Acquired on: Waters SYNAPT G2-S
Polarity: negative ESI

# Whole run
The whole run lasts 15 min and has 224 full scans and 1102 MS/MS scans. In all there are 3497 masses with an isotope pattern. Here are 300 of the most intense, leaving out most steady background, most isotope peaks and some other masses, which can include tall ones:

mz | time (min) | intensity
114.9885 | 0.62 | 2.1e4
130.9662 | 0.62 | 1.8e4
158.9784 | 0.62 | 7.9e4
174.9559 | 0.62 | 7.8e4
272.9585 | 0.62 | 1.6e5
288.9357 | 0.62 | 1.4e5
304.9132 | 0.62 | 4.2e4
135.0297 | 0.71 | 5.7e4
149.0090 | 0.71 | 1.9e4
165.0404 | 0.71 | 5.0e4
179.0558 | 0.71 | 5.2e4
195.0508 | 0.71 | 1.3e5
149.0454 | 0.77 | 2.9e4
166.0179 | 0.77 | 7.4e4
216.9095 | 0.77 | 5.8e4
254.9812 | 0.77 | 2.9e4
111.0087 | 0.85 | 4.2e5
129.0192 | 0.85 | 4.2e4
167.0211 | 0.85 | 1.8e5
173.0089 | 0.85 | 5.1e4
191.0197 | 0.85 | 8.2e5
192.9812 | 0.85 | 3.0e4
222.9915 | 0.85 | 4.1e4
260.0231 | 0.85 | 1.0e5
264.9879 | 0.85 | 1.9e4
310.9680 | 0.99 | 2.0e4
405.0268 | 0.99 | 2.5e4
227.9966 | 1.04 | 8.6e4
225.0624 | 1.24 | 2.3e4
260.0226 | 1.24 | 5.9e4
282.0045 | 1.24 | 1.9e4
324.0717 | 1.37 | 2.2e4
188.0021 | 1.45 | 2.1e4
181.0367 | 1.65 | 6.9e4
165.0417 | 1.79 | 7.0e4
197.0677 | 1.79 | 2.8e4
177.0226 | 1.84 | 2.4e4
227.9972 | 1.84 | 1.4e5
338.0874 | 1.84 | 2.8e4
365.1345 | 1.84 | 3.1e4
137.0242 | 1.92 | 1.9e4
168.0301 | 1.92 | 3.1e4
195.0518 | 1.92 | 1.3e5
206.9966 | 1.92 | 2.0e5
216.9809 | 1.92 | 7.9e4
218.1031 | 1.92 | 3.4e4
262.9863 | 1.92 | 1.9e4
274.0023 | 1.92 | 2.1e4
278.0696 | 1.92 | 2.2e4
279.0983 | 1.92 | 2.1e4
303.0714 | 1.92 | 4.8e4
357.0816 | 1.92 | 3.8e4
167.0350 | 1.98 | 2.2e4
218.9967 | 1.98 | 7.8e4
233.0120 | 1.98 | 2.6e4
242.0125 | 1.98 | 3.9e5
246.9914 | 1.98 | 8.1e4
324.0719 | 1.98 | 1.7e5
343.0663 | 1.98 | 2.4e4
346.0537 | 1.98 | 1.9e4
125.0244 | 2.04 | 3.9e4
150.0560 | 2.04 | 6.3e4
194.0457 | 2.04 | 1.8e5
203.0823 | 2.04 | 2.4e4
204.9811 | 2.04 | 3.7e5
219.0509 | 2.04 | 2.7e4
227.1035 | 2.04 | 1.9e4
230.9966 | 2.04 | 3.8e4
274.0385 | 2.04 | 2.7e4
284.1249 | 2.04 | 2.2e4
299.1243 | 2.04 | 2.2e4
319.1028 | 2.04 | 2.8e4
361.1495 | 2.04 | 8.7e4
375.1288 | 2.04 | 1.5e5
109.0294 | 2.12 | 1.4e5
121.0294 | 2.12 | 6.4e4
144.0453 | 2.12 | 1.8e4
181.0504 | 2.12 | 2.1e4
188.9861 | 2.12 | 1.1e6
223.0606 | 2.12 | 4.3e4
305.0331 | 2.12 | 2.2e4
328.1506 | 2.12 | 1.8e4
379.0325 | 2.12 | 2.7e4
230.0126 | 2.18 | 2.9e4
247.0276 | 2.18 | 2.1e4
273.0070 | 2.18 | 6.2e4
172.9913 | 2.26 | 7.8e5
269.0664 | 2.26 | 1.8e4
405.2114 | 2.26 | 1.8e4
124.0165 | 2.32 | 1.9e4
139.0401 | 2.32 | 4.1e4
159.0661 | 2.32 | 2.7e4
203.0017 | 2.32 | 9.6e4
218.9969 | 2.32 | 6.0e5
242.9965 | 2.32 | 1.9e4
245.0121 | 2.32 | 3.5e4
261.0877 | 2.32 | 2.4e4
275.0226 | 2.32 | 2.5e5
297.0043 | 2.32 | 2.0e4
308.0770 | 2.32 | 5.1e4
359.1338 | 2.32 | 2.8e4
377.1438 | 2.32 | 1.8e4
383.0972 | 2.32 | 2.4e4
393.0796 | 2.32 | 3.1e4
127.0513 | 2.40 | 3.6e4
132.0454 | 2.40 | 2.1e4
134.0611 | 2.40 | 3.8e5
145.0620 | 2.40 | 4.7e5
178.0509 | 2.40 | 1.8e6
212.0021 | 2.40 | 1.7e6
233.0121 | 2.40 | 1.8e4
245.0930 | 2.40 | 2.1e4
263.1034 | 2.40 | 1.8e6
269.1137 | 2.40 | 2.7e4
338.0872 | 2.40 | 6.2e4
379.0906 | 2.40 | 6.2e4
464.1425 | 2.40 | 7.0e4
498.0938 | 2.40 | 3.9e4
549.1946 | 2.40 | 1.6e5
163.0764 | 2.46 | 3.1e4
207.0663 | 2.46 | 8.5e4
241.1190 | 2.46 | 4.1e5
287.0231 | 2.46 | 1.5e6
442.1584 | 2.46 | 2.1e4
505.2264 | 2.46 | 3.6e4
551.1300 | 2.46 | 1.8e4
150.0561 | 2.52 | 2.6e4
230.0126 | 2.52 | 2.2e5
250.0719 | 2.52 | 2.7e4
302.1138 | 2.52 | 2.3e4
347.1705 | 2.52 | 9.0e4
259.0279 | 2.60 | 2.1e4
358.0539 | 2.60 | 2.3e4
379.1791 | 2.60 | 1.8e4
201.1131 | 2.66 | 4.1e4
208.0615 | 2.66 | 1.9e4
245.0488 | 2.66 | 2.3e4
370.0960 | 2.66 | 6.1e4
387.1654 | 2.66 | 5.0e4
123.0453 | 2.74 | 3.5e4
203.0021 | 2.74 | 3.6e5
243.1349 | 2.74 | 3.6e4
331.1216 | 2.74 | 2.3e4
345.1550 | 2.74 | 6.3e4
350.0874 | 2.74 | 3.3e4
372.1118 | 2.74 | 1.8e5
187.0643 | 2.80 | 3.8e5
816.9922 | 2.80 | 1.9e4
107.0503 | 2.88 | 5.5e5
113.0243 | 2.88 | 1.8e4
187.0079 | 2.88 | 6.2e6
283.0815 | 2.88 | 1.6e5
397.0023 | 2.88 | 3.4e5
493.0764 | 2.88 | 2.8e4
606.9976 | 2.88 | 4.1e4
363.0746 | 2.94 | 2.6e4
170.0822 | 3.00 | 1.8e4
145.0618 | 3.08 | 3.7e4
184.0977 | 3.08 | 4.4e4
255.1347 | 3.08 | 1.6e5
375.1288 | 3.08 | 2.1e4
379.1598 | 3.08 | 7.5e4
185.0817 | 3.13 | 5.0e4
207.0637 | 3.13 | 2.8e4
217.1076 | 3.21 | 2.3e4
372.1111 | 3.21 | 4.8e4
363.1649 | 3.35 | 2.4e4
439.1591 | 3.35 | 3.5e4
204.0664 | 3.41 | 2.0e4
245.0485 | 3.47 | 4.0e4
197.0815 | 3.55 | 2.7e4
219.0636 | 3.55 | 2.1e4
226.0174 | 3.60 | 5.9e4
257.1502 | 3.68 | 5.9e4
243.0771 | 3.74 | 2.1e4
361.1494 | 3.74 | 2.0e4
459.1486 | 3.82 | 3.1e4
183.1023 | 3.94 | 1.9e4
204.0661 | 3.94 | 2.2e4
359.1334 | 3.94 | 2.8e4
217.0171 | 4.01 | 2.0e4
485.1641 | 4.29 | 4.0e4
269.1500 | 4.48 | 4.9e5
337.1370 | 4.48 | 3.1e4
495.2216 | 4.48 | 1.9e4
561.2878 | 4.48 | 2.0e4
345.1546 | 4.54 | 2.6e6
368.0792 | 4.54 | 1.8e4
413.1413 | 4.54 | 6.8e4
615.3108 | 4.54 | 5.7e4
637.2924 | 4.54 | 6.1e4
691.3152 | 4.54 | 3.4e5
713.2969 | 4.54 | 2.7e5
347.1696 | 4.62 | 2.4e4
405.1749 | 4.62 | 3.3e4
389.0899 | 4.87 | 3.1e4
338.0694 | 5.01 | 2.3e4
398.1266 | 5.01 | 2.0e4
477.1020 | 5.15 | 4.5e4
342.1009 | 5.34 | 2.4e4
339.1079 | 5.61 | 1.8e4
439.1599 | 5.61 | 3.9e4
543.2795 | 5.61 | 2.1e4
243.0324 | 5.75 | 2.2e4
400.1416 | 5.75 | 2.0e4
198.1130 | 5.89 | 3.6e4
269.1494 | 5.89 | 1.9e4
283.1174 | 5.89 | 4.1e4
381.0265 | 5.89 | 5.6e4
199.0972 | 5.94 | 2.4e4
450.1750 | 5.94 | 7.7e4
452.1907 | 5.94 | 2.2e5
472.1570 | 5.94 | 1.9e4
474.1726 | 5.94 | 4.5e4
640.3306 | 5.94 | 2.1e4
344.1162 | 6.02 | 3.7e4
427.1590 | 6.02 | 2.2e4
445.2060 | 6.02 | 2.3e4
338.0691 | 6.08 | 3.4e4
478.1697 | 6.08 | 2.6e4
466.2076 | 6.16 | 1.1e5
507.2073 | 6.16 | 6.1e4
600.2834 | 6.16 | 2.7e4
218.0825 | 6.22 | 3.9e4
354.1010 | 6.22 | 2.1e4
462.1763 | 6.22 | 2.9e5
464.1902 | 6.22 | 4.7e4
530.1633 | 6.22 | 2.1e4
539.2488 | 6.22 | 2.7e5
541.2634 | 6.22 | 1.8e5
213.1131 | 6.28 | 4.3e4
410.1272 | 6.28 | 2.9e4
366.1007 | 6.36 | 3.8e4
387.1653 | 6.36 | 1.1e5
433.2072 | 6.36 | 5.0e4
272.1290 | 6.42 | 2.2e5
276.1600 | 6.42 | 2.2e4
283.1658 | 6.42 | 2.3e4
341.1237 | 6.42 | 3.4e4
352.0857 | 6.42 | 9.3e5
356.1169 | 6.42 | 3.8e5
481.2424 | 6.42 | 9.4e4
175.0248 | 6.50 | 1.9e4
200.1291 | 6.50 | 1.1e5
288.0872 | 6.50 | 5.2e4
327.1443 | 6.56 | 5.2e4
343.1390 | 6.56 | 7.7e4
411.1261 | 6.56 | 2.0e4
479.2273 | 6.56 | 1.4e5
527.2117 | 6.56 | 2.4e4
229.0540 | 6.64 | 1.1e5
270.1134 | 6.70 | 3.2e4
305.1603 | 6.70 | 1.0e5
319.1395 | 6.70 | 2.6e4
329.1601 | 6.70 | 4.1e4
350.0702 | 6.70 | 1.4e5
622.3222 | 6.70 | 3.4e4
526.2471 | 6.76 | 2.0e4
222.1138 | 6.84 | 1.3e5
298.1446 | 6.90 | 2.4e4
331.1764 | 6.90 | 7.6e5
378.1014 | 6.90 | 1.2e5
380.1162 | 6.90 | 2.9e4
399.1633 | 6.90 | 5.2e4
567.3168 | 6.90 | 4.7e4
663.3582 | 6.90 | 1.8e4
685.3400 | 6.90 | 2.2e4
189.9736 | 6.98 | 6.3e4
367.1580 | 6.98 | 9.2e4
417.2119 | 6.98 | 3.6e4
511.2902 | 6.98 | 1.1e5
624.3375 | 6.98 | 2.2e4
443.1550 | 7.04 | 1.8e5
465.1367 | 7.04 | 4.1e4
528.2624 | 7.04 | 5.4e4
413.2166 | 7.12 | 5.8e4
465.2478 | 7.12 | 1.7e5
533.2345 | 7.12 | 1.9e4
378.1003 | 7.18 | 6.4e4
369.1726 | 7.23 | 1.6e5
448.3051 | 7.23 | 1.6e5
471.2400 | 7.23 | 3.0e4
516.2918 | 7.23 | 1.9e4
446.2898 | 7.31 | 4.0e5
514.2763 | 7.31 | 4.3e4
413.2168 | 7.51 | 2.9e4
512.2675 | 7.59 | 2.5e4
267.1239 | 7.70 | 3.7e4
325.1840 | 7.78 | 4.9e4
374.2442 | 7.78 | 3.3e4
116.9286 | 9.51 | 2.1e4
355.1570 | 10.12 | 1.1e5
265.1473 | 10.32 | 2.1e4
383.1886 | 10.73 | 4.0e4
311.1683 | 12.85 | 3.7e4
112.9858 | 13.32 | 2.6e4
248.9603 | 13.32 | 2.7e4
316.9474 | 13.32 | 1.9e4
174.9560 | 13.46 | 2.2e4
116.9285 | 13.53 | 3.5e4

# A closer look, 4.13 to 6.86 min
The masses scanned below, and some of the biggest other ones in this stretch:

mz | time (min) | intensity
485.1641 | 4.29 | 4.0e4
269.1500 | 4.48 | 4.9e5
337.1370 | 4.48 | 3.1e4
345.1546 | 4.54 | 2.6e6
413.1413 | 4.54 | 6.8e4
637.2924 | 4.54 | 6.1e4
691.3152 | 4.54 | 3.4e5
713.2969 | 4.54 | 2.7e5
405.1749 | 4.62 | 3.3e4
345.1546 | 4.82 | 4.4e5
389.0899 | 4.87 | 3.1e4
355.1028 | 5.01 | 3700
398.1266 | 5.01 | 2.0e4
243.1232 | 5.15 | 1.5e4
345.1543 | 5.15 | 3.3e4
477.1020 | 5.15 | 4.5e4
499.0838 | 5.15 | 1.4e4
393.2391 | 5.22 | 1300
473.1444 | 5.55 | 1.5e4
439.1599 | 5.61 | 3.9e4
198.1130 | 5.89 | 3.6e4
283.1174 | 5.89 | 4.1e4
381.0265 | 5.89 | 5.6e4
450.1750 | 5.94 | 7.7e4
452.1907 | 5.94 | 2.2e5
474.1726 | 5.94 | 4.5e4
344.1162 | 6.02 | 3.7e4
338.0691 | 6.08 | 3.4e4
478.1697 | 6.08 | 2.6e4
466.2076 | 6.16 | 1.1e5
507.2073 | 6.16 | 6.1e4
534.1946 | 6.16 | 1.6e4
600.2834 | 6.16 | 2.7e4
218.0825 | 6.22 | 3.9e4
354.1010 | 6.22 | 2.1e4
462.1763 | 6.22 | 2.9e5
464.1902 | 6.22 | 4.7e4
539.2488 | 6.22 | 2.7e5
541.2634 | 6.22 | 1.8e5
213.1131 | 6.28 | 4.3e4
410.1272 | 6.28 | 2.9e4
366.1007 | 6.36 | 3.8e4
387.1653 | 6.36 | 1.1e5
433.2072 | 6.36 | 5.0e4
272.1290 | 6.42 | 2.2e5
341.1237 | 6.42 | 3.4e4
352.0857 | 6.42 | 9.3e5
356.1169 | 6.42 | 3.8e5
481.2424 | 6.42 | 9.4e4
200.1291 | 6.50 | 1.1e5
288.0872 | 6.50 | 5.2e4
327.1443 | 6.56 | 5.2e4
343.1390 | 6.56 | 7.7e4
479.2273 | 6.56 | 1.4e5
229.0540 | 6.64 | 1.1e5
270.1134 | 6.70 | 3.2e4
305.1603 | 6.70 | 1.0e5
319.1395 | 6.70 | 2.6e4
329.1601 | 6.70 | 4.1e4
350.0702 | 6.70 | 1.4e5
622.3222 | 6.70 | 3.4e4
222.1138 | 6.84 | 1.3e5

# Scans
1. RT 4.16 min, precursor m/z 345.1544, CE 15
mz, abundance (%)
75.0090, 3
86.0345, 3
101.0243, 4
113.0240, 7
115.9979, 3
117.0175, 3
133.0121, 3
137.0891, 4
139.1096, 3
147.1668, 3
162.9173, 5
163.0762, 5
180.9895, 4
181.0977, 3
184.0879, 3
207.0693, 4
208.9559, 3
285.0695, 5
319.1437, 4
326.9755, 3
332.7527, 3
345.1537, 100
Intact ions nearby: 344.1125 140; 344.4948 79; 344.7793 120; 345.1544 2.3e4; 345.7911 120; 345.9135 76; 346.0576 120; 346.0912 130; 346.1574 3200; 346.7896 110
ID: Ion formula probably C16H25O8-. This scan alone may not settle the call.

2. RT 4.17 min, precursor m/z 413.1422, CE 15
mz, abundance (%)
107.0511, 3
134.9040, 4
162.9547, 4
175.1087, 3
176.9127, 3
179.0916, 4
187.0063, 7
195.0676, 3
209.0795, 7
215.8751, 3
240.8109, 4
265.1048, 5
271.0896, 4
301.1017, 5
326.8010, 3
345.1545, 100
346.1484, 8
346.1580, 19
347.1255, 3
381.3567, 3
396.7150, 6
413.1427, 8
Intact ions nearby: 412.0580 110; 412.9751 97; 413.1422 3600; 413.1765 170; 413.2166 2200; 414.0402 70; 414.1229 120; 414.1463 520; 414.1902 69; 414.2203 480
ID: Elutes with scan 1, and together they fit one molecule, C16H26O8, as [M-H]- there and [M-H+HCOONa]- here. That would make the ion C17H26NaO10-.

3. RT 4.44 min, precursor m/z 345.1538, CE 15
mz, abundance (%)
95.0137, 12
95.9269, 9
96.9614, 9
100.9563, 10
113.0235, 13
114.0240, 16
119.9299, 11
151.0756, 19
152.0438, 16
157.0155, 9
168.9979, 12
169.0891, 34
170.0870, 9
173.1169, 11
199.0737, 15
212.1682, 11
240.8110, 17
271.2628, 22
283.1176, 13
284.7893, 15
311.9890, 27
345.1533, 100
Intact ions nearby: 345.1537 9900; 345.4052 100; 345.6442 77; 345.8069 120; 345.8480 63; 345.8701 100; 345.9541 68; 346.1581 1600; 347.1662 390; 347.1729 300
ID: Ion formula probably C16H25O8-. This scan alone may not settle the call. Some main peaks are unassigned, so the spectrum may be mixed.

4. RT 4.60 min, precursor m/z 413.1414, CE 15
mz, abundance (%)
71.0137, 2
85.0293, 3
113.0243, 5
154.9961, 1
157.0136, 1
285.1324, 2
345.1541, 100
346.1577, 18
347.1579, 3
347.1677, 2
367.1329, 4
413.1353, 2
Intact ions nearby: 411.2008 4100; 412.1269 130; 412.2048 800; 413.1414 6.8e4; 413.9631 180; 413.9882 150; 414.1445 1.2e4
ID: This mass peaks at the same time as that of scan 1, and the two masses fit one molecule, C16H26O8, as [M-H]- there and [M-H+HCOONa]- here. So this ion is probably C17H26NaO10-.

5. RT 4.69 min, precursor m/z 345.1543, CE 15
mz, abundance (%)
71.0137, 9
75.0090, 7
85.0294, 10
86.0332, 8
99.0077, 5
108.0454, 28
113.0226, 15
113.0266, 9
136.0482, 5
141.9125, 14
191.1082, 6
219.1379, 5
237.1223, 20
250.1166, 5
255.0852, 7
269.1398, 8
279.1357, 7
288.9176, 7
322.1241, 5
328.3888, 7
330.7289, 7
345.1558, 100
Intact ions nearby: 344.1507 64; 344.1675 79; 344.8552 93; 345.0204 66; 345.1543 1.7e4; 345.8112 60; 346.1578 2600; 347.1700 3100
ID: Composition C16H25O8-; not identified further. This scan alone may not settle the call.

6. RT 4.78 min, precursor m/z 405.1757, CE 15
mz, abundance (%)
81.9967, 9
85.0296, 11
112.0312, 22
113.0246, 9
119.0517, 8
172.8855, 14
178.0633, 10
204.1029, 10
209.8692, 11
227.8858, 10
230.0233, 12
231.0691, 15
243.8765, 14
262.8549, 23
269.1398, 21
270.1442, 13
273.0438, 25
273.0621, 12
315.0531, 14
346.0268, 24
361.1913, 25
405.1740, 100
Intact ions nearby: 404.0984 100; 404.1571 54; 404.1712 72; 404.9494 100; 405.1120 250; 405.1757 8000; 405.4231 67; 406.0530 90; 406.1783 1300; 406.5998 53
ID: Ion formula probably C18H29O10-. This scan alone may not settle the call.

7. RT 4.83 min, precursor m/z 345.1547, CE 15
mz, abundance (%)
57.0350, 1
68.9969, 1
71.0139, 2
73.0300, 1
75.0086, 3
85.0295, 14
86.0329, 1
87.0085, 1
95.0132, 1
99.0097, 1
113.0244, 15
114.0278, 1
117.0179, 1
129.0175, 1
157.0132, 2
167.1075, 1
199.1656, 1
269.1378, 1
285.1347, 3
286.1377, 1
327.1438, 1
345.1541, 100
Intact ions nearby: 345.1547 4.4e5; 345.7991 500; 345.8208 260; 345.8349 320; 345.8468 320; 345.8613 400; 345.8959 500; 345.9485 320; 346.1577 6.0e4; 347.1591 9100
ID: Assigned ions: 113.0244 C5H5O3-, 85.0295 C4H5O2-. Composition C16H25O8-; not identified further. Estimated probability 1.00.

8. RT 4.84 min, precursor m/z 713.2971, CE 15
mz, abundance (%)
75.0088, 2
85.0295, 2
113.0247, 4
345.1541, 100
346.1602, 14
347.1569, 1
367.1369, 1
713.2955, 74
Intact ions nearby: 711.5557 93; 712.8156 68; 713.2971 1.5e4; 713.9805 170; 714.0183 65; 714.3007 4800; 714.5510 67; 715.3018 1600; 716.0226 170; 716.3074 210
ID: This mass peaks at the same time as that of scan 4, and the two masses fit one molecule, C16H26O8, as [M-H+HCOONa]- there and [2M+Na-2H]- here. Without that clue: Tentative formulas, best first: C41H45O11-, score 0.28; C29H49N2O18-, score 0.27.

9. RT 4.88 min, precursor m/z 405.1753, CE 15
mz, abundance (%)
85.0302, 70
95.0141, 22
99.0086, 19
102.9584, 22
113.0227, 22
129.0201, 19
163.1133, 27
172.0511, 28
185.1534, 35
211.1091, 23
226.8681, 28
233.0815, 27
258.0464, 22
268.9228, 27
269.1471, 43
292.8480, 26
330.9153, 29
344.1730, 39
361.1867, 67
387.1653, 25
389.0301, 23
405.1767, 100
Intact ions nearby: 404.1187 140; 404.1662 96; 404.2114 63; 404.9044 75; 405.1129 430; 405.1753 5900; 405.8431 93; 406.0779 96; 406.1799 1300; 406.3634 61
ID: Ion formula probably C18H29O10-. This scan alone may not settle the call. Some main peaks are unassigned, so the spectrum may be mixed.

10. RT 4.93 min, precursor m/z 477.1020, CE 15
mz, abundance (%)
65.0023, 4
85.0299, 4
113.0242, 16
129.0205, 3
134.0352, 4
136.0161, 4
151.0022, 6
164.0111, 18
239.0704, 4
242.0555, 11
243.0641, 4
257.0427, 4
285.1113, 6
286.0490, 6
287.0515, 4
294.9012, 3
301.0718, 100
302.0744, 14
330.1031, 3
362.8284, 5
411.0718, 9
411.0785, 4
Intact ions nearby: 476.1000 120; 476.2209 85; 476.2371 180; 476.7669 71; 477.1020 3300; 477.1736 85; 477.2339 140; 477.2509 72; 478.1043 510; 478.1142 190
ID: Ion C22H21O12-, likely [M-H]- of C22H22O12; structure open. Estimated probability 0.86.
Chance of each structure for C22H22O12 [M-H]-: 0.10 Hesperetin 7-O-glucuronide, COc1ccc(C2CC(=O)c3c(O)cc(OC4OC(C(=O)O)C(O)C(O)C4O)cc3O2)cc1O; 0.90 none of these

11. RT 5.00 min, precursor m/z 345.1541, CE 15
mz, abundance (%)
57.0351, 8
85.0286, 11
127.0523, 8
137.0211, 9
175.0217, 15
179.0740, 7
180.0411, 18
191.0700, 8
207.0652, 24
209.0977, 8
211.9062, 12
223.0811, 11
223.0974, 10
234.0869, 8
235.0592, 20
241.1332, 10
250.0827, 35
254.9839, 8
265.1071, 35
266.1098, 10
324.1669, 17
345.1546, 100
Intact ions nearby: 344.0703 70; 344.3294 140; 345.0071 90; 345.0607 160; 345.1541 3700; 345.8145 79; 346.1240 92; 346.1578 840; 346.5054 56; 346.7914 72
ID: Composition C16H25O8-; not identified further. This scan alone may not settle the call.

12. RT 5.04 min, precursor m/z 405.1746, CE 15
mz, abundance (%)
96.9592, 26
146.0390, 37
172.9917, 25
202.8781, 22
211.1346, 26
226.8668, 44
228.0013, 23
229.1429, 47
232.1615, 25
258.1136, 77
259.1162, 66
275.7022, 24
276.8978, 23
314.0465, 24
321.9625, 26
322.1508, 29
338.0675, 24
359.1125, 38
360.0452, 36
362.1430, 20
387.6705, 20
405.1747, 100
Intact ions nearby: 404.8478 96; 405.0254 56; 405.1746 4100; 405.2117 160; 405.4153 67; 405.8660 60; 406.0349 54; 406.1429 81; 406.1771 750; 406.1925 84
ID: Ion formula probably C18H29O10-. This scan alone may not settle the call. Some main peaks are unassigned, so the spectrum may be mixed.

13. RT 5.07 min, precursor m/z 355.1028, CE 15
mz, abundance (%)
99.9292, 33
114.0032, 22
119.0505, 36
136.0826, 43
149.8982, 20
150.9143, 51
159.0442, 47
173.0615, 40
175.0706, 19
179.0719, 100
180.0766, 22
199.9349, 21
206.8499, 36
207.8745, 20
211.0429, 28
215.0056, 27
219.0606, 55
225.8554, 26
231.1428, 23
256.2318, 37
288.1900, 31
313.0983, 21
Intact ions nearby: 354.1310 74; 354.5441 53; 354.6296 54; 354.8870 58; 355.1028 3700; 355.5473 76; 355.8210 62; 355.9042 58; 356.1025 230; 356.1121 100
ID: Fragments: 179.0719 C10H11O3-, 173.0615 C11H9O2-, 159.0442 C10H7O2-. Ion formula probably C16H19O9-. Some main peaks are unassigned, so the spectrum may be mixed.

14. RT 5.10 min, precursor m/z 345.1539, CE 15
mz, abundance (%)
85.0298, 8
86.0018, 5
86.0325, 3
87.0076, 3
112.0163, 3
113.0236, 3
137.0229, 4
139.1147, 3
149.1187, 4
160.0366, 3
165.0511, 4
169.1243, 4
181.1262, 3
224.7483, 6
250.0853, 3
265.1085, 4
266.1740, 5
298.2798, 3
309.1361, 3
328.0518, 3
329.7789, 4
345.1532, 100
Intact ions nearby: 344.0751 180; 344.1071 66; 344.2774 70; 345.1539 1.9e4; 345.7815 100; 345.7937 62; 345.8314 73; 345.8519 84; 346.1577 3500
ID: Ion formula probably C16H25O8-. This scan alone may not settle the call.

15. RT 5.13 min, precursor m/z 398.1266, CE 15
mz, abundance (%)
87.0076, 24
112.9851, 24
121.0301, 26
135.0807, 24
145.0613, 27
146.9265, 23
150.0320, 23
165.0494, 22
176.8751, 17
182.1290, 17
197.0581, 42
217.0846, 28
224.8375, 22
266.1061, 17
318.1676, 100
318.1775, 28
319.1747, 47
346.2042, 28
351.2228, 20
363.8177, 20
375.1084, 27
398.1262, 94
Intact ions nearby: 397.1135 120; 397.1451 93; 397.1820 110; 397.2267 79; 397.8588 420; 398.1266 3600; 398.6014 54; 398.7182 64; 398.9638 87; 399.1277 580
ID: Unassigned.

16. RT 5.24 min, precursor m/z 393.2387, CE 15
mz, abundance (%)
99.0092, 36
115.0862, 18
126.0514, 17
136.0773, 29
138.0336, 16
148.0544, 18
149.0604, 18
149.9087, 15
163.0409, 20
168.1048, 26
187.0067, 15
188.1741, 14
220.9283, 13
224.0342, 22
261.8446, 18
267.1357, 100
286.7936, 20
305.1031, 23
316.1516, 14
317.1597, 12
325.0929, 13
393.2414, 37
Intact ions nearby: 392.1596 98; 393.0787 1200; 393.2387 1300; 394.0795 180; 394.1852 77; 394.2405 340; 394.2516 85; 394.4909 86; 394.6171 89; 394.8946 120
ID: No confident match or formula. The spectrum may be mixed.

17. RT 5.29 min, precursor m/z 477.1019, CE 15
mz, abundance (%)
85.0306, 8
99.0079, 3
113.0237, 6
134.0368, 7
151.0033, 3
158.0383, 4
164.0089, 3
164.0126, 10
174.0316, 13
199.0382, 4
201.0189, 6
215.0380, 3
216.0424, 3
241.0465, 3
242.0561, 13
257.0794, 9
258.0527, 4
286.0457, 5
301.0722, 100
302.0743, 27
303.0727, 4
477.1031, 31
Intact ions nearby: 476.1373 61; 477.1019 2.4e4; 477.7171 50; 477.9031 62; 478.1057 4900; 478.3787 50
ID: Ion C22H21O12-, likely [M-H]- of C22H22O12; structure open. Estimated probability 0.90.
Chance of each structure for C22H22O12 [M-H]-: 0.10 Hesperetin 7-O-glucuronide, COc1ccc(C2CC(=O)c3c(O)cc(OC4OC(C(=O)O)C(O)C(O)C4O)cc3O2)cc1O; 0.90 none of these

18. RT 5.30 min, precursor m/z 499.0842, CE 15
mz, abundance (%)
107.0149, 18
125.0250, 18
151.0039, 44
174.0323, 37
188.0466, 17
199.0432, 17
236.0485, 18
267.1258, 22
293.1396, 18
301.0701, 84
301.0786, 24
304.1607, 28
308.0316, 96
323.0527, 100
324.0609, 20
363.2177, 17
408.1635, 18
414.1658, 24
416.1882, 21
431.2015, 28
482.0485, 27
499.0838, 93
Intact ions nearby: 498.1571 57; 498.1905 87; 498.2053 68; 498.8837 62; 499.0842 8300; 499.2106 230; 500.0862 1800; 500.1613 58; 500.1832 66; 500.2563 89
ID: This mass peaks at the same time as that of scan 10, and the two masses fit one molecule, C22H22O12, as [M-H]- there and [M+Na-2H]- here. So this ion is probably C22H20NaO12-.

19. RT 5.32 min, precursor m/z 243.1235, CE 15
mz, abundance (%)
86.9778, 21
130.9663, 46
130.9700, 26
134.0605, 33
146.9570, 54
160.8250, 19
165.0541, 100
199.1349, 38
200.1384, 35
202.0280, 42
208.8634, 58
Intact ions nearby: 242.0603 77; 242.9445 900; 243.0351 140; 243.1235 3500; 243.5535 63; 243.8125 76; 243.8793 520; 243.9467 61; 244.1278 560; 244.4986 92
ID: Composition C12H19O5-; not identified further. This scan alone may not settle the call. Some main peaks are unassigned, so the spectrum may be mixed.

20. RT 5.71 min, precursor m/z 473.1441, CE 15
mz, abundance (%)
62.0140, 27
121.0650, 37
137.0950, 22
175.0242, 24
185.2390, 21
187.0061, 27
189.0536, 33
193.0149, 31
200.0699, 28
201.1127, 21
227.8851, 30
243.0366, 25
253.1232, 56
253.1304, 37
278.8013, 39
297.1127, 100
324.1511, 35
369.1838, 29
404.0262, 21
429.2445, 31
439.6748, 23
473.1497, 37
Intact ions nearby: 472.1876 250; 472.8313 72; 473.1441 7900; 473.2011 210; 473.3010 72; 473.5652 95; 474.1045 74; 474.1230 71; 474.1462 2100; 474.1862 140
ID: Ion formula probably C24H25O10-. This scan alone may not settle the call. Some main peaks are unassigned, so the spectrum may be mixed.

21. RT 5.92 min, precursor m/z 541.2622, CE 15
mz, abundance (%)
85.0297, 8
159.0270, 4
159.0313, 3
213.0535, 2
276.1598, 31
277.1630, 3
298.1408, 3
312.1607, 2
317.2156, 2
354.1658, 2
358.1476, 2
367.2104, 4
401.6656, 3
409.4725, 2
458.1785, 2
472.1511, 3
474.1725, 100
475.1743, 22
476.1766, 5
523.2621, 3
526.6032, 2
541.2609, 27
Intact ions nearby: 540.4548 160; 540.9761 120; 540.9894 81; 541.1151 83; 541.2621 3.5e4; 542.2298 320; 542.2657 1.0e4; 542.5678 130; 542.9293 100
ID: Ion formula probably C27H41O11-. This scan alone may not settle the call. Some main peaks are unassigned, so the spectrum may be mixed.

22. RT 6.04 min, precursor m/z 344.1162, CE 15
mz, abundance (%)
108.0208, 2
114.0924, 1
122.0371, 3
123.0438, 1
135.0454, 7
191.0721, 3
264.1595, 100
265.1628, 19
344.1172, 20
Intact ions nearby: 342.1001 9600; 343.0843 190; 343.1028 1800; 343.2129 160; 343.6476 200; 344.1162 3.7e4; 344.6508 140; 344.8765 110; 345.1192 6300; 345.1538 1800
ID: Tentative formulas, best first: C15H22NO6S-, score 0.32. Precursor loses SO3 to 264.1595.

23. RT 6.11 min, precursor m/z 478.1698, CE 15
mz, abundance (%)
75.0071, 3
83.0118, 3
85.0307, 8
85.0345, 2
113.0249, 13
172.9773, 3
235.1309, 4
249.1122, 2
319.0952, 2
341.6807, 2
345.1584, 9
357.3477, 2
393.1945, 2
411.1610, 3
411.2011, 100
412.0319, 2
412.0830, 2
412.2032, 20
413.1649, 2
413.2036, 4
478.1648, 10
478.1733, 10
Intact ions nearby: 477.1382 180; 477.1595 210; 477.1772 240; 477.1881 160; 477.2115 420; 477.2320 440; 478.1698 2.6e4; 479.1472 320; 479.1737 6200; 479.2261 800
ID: Unknown.

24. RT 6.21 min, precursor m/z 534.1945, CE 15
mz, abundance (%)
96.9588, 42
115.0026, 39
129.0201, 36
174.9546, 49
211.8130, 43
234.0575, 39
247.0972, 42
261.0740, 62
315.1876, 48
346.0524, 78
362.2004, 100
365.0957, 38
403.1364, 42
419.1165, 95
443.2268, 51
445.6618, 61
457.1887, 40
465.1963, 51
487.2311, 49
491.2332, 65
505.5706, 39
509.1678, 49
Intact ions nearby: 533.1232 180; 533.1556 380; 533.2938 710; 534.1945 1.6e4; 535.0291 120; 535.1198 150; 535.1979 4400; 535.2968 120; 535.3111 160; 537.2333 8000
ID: Ion formula probably C24H33NNaO11-. Another ion of the same compound would help confirm this. Estimated probability 0.62.

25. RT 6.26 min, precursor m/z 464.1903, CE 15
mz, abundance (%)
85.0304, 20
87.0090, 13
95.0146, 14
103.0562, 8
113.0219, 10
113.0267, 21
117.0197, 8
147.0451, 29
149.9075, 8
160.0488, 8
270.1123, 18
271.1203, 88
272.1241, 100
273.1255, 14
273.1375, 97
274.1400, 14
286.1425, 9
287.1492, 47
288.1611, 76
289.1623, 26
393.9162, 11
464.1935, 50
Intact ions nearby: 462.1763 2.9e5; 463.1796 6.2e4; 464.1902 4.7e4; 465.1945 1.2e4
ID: Precursor loses C6H8O6 to 288.1611.

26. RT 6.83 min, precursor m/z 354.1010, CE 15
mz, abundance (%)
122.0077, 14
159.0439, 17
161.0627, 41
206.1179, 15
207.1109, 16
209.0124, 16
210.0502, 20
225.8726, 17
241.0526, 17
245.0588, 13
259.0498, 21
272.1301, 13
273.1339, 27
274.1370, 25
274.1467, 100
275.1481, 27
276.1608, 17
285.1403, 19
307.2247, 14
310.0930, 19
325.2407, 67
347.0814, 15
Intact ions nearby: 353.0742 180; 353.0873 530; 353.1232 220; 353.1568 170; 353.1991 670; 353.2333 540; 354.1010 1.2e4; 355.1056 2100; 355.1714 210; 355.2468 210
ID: Precursor loses SO3 to 274.1467, HPO3 to 274.1370.

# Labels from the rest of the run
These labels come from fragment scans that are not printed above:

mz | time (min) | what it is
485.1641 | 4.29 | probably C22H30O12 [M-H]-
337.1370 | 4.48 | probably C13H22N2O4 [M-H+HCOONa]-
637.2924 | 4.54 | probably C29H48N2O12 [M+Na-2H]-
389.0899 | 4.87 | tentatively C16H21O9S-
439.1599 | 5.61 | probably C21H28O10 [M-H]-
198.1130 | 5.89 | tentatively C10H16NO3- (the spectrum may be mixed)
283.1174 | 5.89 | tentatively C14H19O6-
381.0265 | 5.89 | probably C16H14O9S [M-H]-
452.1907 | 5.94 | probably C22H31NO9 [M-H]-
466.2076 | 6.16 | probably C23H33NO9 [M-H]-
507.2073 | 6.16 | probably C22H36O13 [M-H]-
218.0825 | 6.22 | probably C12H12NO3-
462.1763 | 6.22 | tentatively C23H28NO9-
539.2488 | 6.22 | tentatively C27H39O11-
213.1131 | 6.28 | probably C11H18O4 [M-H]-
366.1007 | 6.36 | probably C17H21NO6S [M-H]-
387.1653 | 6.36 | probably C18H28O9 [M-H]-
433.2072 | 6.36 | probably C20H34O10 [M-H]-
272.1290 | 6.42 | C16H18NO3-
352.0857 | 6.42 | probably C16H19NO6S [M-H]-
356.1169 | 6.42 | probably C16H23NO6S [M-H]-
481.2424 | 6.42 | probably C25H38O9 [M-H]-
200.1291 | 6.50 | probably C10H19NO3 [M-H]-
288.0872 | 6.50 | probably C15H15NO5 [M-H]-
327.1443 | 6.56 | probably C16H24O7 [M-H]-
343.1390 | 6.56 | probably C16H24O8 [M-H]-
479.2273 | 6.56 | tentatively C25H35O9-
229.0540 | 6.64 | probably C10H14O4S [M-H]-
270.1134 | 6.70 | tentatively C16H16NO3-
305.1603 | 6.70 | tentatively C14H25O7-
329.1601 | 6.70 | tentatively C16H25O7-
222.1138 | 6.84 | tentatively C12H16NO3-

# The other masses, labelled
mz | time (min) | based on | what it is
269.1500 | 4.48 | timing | probably [M-H]- of the molecule that gives 337.1370 (C13H22N2O4)
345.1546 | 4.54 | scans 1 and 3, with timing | probably [M-H]- of the molecule that gives 413.1413 (C16H26O8)
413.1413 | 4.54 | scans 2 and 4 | probably C16H26O8 [M-H+HCOONa]-
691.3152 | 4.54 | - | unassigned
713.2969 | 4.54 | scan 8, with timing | probably [2M+Na-2H]- of the molecule that gives 413.1413 (C16H26O8)
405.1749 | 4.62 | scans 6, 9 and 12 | tentatively C18H29O10-
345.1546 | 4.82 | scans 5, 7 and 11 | probably C16H25O8-
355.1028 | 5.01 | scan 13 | tentatively C16H19O9- (the spectrum may be mixed)
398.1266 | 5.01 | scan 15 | unassigned
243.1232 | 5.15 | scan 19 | probably C12H19O5- (the spectrum may be mixed)
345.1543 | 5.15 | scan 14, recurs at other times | tentatively C16H25O8- (perhaps background, or a peak's tail)
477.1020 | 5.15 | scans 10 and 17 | probably C22H22O12 [M-H]-
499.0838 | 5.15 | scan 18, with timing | probably [M+Na-2H]- of the molecule that gives 477.1020 (C22H22O12)
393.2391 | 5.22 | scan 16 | unassigned
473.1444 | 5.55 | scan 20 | tentatively C24H25O10- (the spectrum may be mixed)
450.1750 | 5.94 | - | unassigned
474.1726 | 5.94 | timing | probably [M+Na-2H]- of the molecule that gives 452.1907 (C22H31NO9)
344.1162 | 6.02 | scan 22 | unassigned
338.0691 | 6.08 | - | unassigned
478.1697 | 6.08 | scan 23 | unassigned
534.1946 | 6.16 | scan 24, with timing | probably [M-H+HCOONa]- of the molecule that gives 466.2076 (C23H33NO9)
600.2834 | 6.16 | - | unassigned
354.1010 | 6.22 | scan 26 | unassigned
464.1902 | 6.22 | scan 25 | unassigned
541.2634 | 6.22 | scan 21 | tentatively C27H41O11- (the spectrum may be mixed)
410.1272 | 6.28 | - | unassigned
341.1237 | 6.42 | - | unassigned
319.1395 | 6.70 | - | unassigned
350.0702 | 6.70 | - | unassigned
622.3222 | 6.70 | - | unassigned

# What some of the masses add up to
- At 4.48 min, 2 masses probably come from one molecule, C13H22N2O4: 337.1370 [M-H+HCOONa]- and 269.1500 [M-H]-.
- At 4.54 min, 3 masses probably come from one molecule, C16H26O8: 413.1413 [M-H+HCOONa]-, 345.1546 [M-H]- and 713.2969 [2M+Na-2H]-.
- At 5.15 min, 2 masses probably come from one molecule, C22H22O12: 477.1020 [M-H]- and 499.0838 [M+Na-2H]-.
- At 5.94 min, 2 masses probably come from one molecule, C22H31NO9: 452.1907 [M-H]- and 474.1726 [M+Na-2H]-.
- At 6.16 min, 2 masses probably come from one molecule, C23H33NO9: 466.2076 [M-H]- and 534.1946 [M-H+HCOONa]-.